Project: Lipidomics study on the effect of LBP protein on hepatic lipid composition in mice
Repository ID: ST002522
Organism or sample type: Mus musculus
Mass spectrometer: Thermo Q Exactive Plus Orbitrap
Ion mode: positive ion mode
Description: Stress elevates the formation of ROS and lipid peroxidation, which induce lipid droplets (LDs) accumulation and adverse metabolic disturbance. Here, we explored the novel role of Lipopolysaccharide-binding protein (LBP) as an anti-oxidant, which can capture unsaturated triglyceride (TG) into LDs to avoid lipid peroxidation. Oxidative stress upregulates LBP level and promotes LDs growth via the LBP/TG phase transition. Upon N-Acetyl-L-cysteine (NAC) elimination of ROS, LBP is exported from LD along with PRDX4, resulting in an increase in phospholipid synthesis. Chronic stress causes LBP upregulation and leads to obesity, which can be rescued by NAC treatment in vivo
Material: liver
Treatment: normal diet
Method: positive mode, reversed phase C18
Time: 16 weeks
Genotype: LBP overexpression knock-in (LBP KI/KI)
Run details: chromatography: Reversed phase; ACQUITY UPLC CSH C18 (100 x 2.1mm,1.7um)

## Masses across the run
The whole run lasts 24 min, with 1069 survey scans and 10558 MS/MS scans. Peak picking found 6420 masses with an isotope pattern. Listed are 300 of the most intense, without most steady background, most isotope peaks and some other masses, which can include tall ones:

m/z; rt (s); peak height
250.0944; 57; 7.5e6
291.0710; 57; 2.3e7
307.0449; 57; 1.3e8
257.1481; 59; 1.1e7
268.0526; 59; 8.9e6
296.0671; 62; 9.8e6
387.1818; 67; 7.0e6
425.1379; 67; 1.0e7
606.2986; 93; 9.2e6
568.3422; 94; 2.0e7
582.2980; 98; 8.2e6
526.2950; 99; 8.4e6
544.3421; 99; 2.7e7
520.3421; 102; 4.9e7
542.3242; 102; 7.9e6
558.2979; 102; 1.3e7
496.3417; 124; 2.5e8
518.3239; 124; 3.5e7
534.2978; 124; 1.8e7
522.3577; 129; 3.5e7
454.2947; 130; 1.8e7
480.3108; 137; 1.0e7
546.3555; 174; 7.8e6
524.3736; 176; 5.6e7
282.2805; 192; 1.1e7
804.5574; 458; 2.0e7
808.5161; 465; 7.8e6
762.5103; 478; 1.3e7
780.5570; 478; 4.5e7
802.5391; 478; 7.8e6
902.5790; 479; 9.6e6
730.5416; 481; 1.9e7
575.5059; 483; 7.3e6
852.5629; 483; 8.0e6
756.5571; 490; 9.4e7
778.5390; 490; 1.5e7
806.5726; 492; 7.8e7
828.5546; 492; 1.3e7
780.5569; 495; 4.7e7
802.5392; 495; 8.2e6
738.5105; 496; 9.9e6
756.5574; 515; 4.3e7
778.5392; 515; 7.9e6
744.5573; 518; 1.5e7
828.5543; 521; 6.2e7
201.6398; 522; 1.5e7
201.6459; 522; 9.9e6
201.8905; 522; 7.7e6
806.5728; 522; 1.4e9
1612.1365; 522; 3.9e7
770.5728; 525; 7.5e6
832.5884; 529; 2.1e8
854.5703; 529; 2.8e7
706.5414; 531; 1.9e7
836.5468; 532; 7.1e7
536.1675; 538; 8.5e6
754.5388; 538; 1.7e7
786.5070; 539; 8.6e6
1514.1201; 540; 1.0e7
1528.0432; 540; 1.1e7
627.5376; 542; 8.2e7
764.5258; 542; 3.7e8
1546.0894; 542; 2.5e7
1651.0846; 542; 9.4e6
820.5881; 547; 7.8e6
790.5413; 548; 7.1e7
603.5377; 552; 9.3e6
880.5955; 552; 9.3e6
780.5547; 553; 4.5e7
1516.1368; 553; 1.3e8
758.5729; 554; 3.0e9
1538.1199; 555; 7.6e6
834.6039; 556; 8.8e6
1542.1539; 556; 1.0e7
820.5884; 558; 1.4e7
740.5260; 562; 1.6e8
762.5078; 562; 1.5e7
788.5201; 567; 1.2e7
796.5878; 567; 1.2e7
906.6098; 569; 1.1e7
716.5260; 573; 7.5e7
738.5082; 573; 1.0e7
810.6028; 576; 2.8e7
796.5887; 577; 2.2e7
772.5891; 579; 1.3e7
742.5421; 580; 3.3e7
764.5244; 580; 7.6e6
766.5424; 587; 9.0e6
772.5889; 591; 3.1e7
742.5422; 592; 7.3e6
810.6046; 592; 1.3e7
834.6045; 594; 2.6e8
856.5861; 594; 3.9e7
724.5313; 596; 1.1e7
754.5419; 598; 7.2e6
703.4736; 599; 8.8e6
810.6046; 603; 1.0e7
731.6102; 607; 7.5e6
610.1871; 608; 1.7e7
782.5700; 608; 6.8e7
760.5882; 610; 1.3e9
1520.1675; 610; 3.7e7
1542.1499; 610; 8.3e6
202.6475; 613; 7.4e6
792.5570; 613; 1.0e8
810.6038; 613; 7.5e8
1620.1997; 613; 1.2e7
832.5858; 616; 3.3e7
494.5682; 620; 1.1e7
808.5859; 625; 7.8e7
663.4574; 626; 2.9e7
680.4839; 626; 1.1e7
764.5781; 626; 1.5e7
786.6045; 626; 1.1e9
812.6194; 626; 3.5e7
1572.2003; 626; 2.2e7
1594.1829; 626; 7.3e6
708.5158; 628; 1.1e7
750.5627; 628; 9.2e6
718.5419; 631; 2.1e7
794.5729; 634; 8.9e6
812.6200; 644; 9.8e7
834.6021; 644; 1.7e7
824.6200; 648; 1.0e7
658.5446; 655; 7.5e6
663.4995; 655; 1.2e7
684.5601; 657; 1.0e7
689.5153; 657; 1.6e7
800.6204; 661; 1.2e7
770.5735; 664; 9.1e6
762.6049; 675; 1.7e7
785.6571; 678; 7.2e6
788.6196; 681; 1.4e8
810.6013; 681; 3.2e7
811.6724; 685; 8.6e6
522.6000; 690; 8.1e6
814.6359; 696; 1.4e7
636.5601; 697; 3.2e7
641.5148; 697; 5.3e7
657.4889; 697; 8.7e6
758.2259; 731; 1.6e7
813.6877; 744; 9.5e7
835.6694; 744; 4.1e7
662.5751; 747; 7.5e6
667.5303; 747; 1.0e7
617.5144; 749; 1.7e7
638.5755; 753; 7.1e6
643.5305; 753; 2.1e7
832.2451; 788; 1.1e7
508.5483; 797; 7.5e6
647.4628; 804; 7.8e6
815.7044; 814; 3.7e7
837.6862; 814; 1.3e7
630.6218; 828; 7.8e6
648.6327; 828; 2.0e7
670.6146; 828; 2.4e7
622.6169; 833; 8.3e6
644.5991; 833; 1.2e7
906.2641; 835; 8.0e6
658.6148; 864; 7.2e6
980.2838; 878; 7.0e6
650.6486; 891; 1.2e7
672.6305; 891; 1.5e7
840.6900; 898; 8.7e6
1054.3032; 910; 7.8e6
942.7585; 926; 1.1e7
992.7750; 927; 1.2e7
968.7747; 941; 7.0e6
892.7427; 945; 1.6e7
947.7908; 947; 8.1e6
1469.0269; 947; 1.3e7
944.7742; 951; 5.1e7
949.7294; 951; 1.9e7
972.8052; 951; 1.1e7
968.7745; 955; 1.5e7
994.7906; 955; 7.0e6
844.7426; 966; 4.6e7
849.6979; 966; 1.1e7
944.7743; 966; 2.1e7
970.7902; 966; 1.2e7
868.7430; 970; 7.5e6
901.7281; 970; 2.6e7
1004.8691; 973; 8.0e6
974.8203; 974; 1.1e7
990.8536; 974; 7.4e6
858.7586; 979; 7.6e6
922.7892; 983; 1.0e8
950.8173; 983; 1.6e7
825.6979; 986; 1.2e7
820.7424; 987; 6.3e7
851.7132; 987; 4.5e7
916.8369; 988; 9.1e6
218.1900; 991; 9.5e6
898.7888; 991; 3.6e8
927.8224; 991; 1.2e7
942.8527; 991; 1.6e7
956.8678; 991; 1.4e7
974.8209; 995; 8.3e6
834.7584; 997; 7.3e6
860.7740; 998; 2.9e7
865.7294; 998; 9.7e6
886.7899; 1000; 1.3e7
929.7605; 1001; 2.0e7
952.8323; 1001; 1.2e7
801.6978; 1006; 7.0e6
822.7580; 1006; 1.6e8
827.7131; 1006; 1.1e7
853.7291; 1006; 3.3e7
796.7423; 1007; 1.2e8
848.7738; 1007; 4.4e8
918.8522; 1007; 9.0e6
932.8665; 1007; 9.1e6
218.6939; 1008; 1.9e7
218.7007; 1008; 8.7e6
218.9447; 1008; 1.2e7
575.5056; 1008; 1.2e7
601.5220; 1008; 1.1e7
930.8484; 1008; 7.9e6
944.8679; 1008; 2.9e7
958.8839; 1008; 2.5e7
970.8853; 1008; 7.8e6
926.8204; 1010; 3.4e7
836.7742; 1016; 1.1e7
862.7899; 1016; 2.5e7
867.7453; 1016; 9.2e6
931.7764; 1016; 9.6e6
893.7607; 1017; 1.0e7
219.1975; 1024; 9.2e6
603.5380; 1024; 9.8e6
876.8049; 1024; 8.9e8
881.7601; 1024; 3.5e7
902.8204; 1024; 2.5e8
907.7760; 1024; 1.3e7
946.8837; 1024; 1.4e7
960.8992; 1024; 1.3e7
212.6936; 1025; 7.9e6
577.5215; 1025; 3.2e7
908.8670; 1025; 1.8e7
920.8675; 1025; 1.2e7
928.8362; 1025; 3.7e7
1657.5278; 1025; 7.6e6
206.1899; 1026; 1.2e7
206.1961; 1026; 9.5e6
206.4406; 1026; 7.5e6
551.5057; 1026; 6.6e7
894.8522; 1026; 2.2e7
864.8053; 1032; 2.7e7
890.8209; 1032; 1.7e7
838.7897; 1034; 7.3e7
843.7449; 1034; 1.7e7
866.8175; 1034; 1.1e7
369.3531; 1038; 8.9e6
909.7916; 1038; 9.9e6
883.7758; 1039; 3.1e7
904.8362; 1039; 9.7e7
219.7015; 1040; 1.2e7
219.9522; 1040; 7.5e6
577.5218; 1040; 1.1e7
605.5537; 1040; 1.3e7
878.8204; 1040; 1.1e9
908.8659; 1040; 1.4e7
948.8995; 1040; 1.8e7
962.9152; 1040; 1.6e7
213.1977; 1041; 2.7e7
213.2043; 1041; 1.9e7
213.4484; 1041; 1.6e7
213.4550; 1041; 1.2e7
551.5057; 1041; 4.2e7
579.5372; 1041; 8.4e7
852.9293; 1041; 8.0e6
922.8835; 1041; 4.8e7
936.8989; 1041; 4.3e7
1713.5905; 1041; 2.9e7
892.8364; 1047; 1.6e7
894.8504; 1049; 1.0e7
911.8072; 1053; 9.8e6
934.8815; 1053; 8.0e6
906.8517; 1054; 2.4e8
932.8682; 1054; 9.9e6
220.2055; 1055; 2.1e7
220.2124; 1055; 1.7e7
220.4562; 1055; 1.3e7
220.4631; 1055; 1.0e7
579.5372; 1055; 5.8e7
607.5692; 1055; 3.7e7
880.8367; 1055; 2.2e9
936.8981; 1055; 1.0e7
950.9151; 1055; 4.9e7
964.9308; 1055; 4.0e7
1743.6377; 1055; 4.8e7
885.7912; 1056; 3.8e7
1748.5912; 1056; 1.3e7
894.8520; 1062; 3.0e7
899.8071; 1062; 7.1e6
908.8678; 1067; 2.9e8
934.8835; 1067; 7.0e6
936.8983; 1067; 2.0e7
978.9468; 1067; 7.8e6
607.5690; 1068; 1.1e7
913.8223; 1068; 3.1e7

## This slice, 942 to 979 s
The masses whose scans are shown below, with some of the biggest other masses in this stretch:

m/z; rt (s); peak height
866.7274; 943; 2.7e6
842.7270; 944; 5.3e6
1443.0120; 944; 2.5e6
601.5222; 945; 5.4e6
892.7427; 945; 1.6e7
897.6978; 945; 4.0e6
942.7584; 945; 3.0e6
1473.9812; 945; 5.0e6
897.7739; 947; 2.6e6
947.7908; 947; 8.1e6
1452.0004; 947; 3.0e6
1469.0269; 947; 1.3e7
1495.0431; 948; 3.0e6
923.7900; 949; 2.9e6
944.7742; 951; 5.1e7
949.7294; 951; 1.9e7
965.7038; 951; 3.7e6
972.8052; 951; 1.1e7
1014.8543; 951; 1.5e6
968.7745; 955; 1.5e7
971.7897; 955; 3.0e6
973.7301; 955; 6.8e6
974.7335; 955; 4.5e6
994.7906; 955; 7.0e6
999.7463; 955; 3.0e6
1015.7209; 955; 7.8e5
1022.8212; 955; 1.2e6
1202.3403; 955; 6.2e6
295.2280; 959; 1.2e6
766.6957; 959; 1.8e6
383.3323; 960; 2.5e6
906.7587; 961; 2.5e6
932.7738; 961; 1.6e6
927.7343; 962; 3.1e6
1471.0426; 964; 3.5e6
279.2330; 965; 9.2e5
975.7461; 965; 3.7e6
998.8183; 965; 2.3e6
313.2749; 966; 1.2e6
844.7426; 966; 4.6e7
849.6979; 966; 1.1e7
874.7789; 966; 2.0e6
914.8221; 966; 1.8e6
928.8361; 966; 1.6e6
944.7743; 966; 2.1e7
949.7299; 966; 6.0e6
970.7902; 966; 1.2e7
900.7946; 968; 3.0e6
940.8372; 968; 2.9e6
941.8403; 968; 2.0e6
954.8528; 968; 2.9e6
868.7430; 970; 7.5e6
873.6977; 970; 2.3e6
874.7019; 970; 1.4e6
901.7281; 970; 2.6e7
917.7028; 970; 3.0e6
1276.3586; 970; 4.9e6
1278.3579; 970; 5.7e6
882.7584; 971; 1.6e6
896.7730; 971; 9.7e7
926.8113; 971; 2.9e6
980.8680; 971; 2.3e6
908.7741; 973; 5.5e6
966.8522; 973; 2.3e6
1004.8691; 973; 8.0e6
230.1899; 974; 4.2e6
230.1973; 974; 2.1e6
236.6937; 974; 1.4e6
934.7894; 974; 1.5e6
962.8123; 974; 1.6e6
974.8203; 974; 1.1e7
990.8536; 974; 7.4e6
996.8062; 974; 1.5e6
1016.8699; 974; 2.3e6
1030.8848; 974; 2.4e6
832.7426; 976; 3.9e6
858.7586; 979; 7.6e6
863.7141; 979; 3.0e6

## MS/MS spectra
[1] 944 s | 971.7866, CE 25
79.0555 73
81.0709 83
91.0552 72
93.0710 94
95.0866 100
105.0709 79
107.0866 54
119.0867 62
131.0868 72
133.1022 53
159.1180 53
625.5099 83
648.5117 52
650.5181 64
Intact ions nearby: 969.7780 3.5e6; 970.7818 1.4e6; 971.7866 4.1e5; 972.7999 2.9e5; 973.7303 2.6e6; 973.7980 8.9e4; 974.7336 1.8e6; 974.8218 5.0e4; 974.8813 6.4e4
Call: Composition C62H103N2O6+; not identified further. Another ion of the same compound would help confirm this.
Fragment ions: 79.0555 = C6H7+; 81.0709 = C6H9+; 91.0552 = C7H7+; 93.0710 = C7H9+; 95.0866 = C7H11+; 105.0709 = C8H9+; 107.0866 = C8H11+; 119.0867 = C9H11+; 131.0868 = C10H11+; 133.1022 = C10H13+; 159.1180 = C12H15+; 625.5099 = C40H67NO4+•; 648.5117 = C38H68N2O6+•; 650.5181 = C42H68NO4+

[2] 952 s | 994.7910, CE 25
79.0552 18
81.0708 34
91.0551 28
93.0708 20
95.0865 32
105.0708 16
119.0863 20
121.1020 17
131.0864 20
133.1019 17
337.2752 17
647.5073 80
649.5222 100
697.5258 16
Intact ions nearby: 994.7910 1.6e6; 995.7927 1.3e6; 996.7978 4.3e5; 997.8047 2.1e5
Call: Tentative composition C65H104NO6+.
Fragment ions: 79.0552 = C6H7+; 81.0708 = C6H9+; 91.0551 = C7H7+; 93.0708 = C7H9+; 95.0865 = C7H11+; 105.0708 = C8H9+; 119.0863 = C9H11+; 121.1020 = C9H13+; 131.0864 = C10H11+; 133.1019 = C10H13+; 647.5073 = C43H67O4+; 649.5222 = C43H69O4+; 697.5258 = C47H69O4+

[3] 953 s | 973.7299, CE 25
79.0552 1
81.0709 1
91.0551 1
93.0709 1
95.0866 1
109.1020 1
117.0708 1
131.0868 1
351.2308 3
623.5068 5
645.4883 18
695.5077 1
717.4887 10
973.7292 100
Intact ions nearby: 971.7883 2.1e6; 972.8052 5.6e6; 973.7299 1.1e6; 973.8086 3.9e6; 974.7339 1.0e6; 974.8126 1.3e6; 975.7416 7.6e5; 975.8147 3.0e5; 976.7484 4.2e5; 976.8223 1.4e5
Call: Composition C63H98NaO6+; not identified further. The spectrum may be mixed.

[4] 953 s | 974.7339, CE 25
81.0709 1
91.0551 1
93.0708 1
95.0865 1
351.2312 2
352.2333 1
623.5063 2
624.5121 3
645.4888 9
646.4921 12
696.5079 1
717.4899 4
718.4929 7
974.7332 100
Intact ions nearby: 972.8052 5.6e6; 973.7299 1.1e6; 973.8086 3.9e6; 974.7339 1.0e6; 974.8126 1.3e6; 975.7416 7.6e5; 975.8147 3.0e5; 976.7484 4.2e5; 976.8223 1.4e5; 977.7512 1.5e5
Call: Tentative composition C63H98NaO6+. Class: Glycerolipids. The selected precursor is its M+1 isotope peak. The spectrum may be mixed.

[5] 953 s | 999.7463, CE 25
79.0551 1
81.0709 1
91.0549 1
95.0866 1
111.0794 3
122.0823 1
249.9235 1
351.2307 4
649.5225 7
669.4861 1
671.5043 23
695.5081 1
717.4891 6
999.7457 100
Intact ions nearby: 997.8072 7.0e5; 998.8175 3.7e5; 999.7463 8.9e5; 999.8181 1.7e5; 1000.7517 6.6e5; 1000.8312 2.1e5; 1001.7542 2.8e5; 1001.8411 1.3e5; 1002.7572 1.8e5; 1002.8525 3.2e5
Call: Comes out with scan 2, and the two masses fit one molecule, C65H100O6, as [M+NH4]+ there and [M+Na]+ here. That would make the ion C65H100NaO6+.
Fragment ions: 79.0551 = C6H7+; 81.0709 = C6H9+; 91.0549 = C7H7+; 95.0866 = C7H11+; 111.0794 = C5H12NaO+; 671.5043 = C43H68NaO4+; 717.4891 = C47H66NaO4+; 999.7457 = C65H100NaO6+ precursor

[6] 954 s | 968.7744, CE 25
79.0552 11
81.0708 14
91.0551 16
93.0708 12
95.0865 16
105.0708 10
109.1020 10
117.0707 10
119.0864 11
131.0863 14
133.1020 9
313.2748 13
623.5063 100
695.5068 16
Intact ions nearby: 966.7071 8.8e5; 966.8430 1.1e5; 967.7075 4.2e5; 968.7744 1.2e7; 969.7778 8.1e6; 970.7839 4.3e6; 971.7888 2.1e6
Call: Level 3: TG 60:12 | C63H98O6 | [M+NH4]+. Only the total of carbons and double bonds is known.
Fragment ions: 79.0552 = C6H7+; 81.0708 = C6H9+; 91.0551 = C7H7+; 93.0708 = C7H9+; 95.0865 = C7H11+; 105.0708 = C8H9+; 109.1020 = C8H13+; 117.0707 = C9H9+; 119.0864 = C9H11+; 131.0863 = C10H11+; 133.1020 = C10H13+; 695.5068 = C47H67O4+

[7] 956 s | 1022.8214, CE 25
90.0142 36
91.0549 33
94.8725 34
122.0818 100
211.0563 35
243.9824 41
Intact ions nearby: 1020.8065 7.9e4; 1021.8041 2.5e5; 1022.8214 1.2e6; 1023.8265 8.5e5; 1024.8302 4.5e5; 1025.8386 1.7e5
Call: Tentative composition C67H108NO6+.
Fragment ions: 91.0549 = C7H7+

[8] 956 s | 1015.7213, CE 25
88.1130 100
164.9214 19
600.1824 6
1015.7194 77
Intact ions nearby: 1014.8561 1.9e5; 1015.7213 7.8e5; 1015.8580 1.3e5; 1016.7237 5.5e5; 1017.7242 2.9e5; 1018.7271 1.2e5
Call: Appears at about the same time as scan 5, and together they fit one molecule, C65H100O6, as [M+Na]+ there and [M+K]+ here. That would make the ion C65H100KO6+.

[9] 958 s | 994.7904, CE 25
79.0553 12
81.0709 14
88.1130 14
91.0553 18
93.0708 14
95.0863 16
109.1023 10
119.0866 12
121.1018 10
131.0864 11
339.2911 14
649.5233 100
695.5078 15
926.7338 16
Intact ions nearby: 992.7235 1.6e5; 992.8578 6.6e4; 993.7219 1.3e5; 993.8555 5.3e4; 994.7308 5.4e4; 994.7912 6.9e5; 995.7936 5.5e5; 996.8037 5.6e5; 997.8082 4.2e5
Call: Elutes with scan 5, and together they fit one molecule, C65H100O6, as [M+Na]+ there and [M+NH4]+ here. So this ion is probably C65H104NO6+.
Fragment ions: 79.0553 = C6H7+; 81.0709 = C6H9+; 91.0553 = C7H7+; 93.0708 = C7H9+; 95.0863 = C7H11+; 109.1023 = C8H13+; 119.0866 = C9H11+; 121.1018 = C9H13+; 131.0864 = C10H11+; 339.2911 = C21H39O3+; 649.5233 = C43H69O4+; 695.5078 = C47H67O4+; 926.7338 = C60H96NO6+ loss of C5H8

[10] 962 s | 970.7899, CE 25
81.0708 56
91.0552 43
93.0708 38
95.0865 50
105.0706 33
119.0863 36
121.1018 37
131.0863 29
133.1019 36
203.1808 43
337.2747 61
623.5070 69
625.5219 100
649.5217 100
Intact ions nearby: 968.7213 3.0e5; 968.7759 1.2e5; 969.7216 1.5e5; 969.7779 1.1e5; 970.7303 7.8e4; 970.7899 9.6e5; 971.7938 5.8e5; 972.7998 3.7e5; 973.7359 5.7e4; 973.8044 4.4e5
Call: Composition C63H104NO6+; not identified further. Class: Glycerolipids.
Fragment ions: 81.0708 = C6H9+; 91.0552 = C7H7+; 93.0708 = C7H9+; 95.0865 = C7H11+; 105.0706 = C8H9+; 119.0863 = C9H11+; 121.1018 = C9H13+; 131.0863 = C10H11+; 133.1019 = C10H13+; 203.1808 = C15H23+; 623.5070 = C41H67O4+

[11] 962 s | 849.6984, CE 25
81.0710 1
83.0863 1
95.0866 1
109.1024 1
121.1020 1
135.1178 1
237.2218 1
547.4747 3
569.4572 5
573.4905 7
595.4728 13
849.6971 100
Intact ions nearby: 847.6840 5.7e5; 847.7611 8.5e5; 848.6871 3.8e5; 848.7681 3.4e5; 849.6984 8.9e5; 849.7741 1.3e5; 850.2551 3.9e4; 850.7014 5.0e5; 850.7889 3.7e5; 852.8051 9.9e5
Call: Tentative composition C53H94NaO6+.
Fragment ions: 81.0710 = C6H9+; 83.0863 = C6H11+; 95.0866 = C7H11+; 109.1024 = C8H13+; 121.1020 = C9H13+; 237.2218 = C14H30NaO+; 569.4572 = C35H62NaO4+; 595.4728 = C37H64NaO4+; 849.6971 = C53H94NaO6+ precursor

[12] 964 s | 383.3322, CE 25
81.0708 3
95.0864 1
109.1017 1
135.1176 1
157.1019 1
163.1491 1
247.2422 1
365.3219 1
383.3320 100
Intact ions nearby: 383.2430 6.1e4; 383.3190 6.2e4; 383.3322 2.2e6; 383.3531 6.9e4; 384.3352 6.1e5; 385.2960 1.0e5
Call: [M+H]+ of C27H42O; best candidate, uncertain: 3,5-cholestadien-7-one, CC(C)CCCC(C)C1CCC2C3C(=O)C=C4C=CCCC4(C)C3CCC12C. Class: Steroids and steroid derivatives.
Fragment ions: 81.0708 = C6H9+; 95.0864 = C7H11+; 109.1017 = C8H13+; 135.1176 = C10H15+; 157.1019 = C12H13+; 163.1491 = C12H19+; 383.3320 = C27H43O+ precursor
Structure candidates, most likely first: 3,5-cholestadien-7-one, CC(C)CCCC(C)C1CCC2C3C(=O)C=C4C=CCCC4(C)C3CCC12C as [M+H]+, p=0.51; CC(C)CCCC(C)C1CCC2C3=CC=C4CC(=O)CCC4(C)C3CCC21C as [M+H]+, p=0.13; 7-Oxocholesterol, CC(C)CCCC(C)C1CCC2C3C(=O)C=C4CC(O)CCC4(C)C3CCC12C as [M+H-H2O]+, p=0.04; CC(C)CCCC(C)C1CCC2C3C(C=O)=C4C=CCCC4(C)C3CCC12C as [M+H]+, p=0.04; not listed, p=0.28

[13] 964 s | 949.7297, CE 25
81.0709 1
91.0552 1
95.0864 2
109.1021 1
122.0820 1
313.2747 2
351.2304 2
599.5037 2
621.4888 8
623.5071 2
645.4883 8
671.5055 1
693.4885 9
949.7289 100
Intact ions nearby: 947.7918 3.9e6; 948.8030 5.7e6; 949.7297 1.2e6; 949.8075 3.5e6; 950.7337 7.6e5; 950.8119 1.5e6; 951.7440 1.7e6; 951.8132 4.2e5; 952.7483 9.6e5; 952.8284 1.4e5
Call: Composition C61H98NaO6+; not identified further. The spectrum may be mixed.

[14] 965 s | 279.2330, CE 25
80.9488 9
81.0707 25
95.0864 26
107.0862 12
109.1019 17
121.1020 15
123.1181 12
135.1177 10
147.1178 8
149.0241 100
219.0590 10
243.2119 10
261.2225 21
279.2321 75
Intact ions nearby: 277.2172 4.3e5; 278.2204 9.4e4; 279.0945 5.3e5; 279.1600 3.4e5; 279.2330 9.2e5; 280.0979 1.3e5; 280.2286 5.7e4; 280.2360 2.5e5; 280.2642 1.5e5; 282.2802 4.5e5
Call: Composition C18H31O2+; not identified further.

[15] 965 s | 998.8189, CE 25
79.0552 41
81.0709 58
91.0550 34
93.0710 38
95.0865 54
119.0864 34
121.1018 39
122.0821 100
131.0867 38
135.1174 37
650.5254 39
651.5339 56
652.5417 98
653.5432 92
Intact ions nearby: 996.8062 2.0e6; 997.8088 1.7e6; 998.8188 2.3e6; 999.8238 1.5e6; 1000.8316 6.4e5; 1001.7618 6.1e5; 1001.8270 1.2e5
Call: Composition C65H108NO6+; not identified further. Class: Glycerolipids. A better scan would help confirm this.
Fragment ions: 79.0552 = C6H7+; 81.0709 = C6H9+; 91.0550 = C7H7+; 93.0710 = C7H9+; 95.0865 = C7H11+; 119.0864 = C9H11+; 121.1018 = C9H13+; 131.0867 = C10H11+; 135.1174 = C10H15+; 653.5432 = C42H71NO4+•

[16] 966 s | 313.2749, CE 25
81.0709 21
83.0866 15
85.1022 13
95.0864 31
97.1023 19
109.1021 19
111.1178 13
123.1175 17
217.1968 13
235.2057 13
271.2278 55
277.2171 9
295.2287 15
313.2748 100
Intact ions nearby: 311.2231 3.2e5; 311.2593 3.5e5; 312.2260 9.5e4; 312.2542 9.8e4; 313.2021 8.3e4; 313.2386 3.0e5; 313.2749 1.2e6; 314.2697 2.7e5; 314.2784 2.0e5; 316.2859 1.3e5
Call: Composition C19H37O3+; not identified further. Possibly formed in the source.
Fragment ions: 81.0709 = C6H9+; 83.0866 = C6H11+; 85.1022 = C6H13+; 95.0864 = C7H11+; 97.1023 = C7H13+; 109.1021 = C8H13+; 111.1178 = C8H15+; 123.1175 = C9H15+; 217.1968 = C16H25+; 313.2748 = C19H37O3+ precursor

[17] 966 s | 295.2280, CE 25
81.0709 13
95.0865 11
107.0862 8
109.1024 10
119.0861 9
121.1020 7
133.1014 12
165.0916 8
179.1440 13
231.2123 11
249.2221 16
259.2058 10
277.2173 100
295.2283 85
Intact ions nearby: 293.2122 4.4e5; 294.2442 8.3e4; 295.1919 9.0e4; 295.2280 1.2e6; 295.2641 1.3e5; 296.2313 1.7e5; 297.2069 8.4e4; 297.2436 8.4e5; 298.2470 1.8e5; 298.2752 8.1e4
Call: C18H31O3+; most likely C18H30O3 as [M+H]+. No structure assigned.

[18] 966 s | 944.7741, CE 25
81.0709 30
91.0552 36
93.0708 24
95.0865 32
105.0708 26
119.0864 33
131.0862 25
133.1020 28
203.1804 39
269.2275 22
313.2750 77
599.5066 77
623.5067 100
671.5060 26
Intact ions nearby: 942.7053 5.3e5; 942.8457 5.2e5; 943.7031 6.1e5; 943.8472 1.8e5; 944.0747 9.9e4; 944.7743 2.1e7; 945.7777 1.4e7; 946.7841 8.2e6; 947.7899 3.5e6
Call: triacylglycerol; TG 58:10; C61H98O6; [M+NH4]+.
Fragment ions: 81.0709 = C6H9+; 91.0552 = C7H7+; 93.0708 = C7H9+; 95.0865 = C7H11+; 105.0708 = C8H9+; 119.0864 = C9H11+; 131.0862 = C10H11+; 133.1020 = C10H13+; 203.1804 = C15H23+; 599.5066 = C39H67O4+; 623.5067 = C41H67O4+

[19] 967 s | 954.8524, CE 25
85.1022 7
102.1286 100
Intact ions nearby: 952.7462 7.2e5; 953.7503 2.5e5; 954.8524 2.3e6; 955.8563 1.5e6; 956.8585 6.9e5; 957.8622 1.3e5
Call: Tentative composition C61H112NO6+.
Fragment ions: 85.1022 = C6H13+

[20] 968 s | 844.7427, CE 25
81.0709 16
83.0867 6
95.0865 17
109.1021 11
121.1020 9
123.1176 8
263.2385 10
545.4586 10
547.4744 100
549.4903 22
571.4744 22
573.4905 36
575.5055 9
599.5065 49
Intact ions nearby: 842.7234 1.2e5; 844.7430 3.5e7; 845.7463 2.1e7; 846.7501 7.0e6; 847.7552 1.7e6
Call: Lipid: TG 50:4 (C53H94O6, [M+NH4]+).
Fragment ions: 81.0709 = C6H9+; 83.0867 = C6H11+; 95.0865 = C7H11+; 109.1021 = C8H13+; 121.1020 = C9H13+; 123.1176 = C9H15+; 263.2385 = C18H31O+; 573.4905 = C37H65O4+; 599.5065 = C39H67O4+

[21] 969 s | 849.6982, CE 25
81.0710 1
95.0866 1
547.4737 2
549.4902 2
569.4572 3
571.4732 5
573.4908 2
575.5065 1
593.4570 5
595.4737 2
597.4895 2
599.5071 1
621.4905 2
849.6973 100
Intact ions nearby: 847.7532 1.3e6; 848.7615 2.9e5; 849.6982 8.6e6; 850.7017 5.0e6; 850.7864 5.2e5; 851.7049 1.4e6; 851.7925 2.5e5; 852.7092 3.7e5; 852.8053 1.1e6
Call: Comes out with scan 20, and the two masses fit one molecule, C53H94O6, as [M+NH4]+ there and [M+Na]+ here. The ion is then C53H94NaO6+.
Fragment ions: 81.0710 = C6H9+; 95.0866 = C7H11+; 547.4737 = C33H64NaO4+; 549.4902 = C33H66NaO4+; 569.4572 = C35H62NaO4+; 571.4732 = C35H64NaO4+; 593.4570 = C37H62NaO4+; 595.4737 = C37H64NaO4+; 597.4895 = C37H66NaO4+; 621.4905 = C39H66NaO4+; 849.6973 = C53H94NaO6+ precursor

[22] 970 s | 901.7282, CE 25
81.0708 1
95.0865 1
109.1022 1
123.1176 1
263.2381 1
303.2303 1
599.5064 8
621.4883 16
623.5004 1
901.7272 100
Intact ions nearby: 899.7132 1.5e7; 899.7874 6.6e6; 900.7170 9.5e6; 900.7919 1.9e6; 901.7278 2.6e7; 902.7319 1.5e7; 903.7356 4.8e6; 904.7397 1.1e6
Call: Low-mass fragments fit 95.0865 C7H11+, 81.0708 C6H9+.

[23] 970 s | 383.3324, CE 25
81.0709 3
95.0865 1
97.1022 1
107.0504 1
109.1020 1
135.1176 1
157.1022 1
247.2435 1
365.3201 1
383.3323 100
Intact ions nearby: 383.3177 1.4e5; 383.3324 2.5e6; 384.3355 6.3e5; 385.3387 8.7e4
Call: [M+H]+ of C27H42O; best candidate, uncertain: 3,5-cholestadien-7-one, CC(C)CCCC(C)C1CCC2C3C(=O)C=C4C=CCCC4(C)C3CCC12C. Class: Steroids and steroid derivatives.
Fragment ions: 81.0709 = C6H9+; 95.0865 = C7H11+; 97.1022 = C7H13+; 107.0504 = C7H7O+; 109.1020 = C8H13+; 135.1176 = C10H15+; 157.1022 = C12H13+; 247.2435 = C18H31+; 383.3323 = C27H43O+ precursor
Structure candidates, most likely first: 3,5-cholestadien-7-one, CC(C)CCCC(C)C1CCC2C3C(=O)C=C4C=CCCC4(C)C3CCC12C as [M+H]+, p=0.51; CC(C)CCCC(C)C1CCC2C3=CC=C4CC(=O)CCC4(C)C3CCC21C as [M+H]+, p=0.13; 7-Oxocholesterol, CC(C)CCCC(C)C1CCC2C3C(=O)C=C4CC(O)CCC4(C)C3CCC12C as [M+H-H2O]+, p=0.04; CC(C)CCCC(C)C1CCC2C3C(C=O)=C4C=CCCC4(C)C3CCC12C as [M+H]+, p=0.04; not listed, p=0.28

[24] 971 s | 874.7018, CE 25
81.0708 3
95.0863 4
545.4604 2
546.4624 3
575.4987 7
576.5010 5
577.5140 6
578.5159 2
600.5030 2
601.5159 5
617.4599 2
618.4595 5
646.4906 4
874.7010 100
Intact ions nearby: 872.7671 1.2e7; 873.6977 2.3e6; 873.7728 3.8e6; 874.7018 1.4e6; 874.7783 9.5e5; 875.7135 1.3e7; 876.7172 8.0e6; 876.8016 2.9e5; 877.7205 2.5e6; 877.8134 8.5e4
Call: Composition C55H94NaO6+; not identified further. The selected precursor is its M+1 isotope peak.

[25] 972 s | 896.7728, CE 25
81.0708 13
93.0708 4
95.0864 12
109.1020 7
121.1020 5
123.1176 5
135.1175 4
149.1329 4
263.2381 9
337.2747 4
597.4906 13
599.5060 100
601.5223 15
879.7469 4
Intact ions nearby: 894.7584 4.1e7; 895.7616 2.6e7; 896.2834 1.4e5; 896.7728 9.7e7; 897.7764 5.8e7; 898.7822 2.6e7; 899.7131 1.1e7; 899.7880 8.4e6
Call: triacylglycerol; TG 54:6; C57H98O6; [M+NH4]+.
Fragment ions: 81.0708 = C6H9+; 95.0864 = C7H11+; 109.1020 = C8H13+; 121.1020 = C9H13+; 123.1176 = C9H15+; 135.1175 = C10H15+; 597.4906 = C39H65O4+; 601.5223 = C39H69O4+

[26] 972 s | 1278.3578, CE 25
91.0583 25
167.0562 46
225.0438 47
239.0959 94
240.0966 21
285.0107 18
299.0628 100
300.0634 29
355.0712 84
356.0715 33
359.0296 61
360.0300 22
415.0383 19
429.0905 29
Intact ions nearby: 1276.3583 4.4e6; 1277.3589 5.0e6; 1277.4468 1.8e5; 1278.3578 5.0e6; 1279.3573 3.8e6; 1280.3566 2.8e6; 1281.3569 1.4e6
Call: Reads as siloxane background ion.

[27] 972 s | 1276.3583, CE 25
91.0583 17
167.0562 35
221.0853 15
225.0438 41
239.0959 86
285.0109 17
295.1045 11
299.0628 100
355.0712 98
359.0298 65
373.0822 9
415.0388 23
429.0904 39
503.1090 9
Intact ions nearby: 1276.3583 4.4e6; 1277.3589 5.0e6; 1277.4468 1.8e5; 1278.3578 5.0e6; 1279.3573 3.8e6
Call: Reads as siloxane background ion.

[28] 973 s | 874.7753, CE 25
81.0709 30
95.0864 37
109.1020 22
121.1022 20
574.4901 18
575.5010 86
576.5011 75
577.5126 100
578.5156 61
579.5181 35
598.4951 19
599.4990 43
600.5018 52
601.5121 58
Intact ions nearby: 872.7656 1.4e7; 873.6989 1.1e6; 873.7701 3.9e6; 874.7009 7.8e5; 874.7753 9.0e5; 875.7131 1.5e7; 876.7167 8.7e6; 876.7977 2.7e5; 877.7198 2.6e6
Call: Low-mass fragments fit 121.1022 C9H13+, 109.1020 C8H13+, 95.0864 C7H11+, 81.0709 C6H9+.

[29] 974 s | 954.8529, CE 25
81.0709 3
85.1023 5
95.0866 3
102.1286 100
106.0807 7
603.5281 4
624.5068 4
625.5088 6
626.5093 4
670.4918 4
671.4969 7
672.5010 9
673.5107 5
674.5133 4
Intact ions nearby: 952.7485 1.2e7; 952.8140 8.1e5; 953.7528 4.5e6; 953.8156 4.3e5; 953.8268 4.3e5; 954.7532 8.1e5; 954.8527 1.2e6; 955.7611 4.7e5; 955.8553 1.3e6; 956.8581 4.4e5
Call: Tentative composition C61H112NO6+. A better scan would help confirm this.
Fragment ions: 85.1023 = C6H13+

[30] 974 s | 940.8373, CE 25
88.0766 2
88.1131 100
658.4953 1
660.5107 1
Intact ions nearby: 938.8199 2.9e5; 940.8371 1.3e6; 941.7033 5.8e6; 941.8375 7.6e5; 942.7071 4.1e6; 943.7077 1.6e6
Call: Tentative composition C60H110NO6+.

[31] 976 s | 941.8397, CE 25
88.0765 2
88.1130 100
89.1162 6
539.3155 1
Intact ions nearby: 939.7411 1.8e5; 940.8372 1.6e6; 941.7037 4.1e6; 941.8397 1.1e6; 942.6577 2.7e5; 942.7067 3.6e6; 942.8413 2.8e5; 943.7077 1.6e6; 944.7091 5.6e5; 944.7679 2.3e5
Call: Tentative composition C60H110NO6+. The selected precursor is its M+1 isotope peak. The spectrum may be mixed.

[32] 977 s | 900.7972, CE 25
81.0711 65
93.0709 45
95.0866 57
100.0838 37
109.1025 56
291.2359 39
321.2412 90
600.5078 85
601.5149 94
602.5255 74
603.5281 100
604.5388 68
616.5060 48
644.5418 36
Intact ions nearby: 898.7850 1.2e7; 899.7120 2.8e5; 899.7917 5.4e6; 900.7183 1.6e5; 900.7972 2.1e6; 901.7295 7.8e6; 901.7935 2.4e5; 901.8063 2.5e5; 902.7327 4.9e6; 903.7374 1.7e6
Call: Composition C57H104NO6+; not identified further. The selected precursor is its M+2 isotope peak.

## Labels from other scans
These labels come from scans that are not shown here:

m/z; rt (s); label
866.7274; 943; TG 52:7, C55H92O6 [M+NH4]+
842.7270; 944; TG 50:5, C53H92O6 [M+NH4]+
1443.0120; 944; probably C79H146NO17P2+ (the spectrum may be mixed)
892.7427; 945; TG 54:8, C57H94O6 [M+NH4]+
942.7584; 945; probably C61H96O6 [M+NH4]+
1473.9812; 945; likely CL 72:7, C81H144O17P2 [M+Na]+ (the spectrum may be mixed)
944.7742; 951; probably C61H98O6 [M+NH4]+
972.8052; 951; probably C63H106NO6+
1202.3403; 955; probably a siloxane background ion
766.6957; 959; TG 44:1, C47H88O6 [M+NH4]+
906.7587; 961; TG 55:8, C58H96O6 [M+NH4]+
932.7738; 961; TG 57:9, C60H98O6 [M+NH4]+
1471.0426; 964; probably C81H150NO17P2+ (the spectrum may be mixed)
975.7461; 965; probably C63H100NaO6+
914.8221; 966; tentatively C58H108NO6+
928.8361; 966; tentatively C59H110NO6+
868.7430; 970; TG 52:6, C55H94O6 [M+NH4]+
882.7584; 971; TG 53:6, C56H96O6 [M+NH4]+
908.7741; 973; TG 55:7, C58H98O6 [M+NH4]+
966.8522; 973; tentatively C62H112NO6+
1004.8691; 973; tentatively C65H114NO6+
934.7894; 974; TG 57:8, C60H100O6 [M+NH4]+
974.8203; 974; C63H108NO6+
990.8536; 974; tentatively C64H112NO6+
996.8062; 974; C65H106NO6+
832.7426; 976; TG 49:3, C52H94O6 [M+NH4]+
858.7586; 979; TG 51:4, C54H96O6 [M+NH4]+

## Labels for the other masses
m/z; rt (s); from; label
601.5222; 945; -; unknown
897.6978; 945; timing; probably [M+Na]+ of the molecule that gives 892.7427 (TG 54:8)
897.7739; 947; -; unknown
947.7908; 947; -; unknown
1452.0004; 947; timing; probably [M+H]+ of the molecule that gives 1473.9812 (likely CL 72:7)
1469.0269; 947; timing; probably [M+NH4]+ of the molecule that gives 1473.9812 (likely CL 72:7)
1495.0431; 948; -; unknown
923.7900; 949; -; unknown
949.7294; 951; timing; probably [M+Na]+ of the molecule that gives 944.7742 (C61H98O6)
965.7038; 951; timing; probably [M+K]+ of the molecule that gives 944.7742 (C61H98O6)
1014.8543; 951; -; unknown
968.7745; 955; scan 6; TG 60:12, C63H98O6 [M+NH4]+
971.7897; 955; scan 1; probably C62H103N2O6+
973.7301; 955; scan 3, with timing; probably [M+Na]+ of the molecule that gives 968.7745 (TG 60:12)
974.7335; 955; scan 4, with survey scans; probably an isotope peak of 973.7301
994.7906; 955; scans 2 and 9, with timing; probably [M+NH4]+ of the molecule that gives 999.7463 (C65H100O6)
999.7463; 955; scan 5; probably C65H100O6 [M+Na]+
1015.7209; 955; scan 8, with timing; probably [M+K]+ of the molecule that gives 999.7463 (C65H100O6)
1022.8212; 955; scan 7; tentatively C67H108NO6+
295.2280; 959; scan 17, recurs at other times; probably C18H30O3 [M+H]+ (perhaps background, or a peak's tail)
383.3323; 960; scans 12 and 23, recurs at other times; tentatively 3,5-cholestadien-7-one, C27H42O [M+H]+ (perhaps background, or a peak's tail)
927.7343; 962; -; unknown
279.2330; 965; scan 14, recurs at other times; probably C18H31O2+ (perhaps background, or a peak's tail)
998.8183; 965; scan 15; probably C65H108NO6+
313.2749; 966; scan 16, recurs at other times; C19H37O3+ (perhaps background, or a peak's tail)
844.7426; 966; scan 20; TG 50:4, C53H94O6 [M+NH4]+
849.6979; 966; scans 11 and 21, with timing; probably [M+Na]+ of the molecule that gives 844.7426 (TG 50:4)
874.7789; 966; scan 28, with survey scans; probably an isotope peak of 870.7582
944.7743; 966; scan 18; TG 58:10, C61H98O6 [M+NH4]+
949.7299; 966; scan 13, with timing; probably [M+Na]+ of the molecule that gives 944.7743 (TG 58:10)
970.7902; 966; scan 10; C63H104NO6+
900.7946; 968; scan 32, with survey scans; probably an isotope peak of 896.7730
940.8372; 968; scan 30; tentatively C60H110NO6+
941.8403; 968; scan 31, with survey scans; probably an isotope peak of 940.8372
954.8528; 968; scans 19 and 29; tentatively C61H112NO6+
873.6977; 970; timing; probably [M+Na]+ of the molecule that gives 868.7430 (TG 52:6)
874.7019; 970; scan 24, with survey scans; probably an isotope peak of 873.6977
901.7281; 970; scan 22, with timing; probably [M+Na]+ of the molecule that gives 896.7730 (TG 54:6)
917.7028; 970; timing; probably [M+K]+ of the molecule that gives 896.7730 (TG 54:6)
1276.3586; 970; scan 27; probably a siloxane background ion
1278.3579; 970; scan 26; probably a siloxane background ion
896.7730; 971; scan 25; TG 54:6, C57H98O6 [M+NH4]+
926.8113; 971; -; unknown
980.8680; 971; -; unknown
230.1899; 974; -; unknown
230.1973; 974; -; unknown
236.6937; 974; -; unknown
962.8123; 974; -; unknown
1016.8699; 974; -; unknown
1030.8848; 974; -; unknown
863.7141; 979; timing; probably [M+Na]+ of the molecule that gives 858.7586 (TG 51:4)

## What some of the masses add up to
- At 945 s, 2 masses probably come from one molecule, TG 54:8 (C57H94O6): 892.7427 [M+NH4]+ and 897.6978 [M+Na]+.
- At 945 s, 3 masses probably come from one molecule, likely CL 72:7 (C81H144O17P2): 1473.9812 [M+Na]+, 1452.0004 [M+H]+ and 1469.0269 [M+NH4]+.
- At 951 s, 3 masses probably come from one molecule, C61H98O6: 944.7742 [M+NH4]+, 949.7294 [M+Na]+ and 965.7038 [M+K]+.
- At 955 s, 2 masses probably come from one molecule, TG 60:12 (C63H98O6): 968.7745 [M+NH4]+ and 973.7301 [M+Na]+.
- At 955 s, 3 masses probably come from one molecule, C65H100O6: 999.7463 [M+Na]+, 994.7906 [M+NH4]+ and 1015.7209 [M+K]+.
- At 966 s, 2 masses probably come from one molecule, TG 50:4 (C53H94O6): 844.7426 [M+NH4]+ and 849.6979 [M+Na]+.
- At 966 s, 2 masses probably come from one molecule, TG 58:10 (C61H98O6): 944.7743 [M+NH4]+ and 949.7299 [M+Na]+.
- At 970 s, 2 masses probably come from one molecule, TG 52:6 (C55H94O6): 868.7430 [M+NH4]+ and 873.6977 [M+Na]+.
- At 971 s, 3 masses probably come from one molecule, TG 54:6 (C57H98O6): 896.7730 [M+NH4]+, 901.7281 [M+Na]+ and 917.7028 [M+K]+.
- At 979 s, 2 masses probably come from one molecule, TG 51:4 (C54H96O6): 858.7586 [M+NH4]+ and 863.7141 [M+Na]+.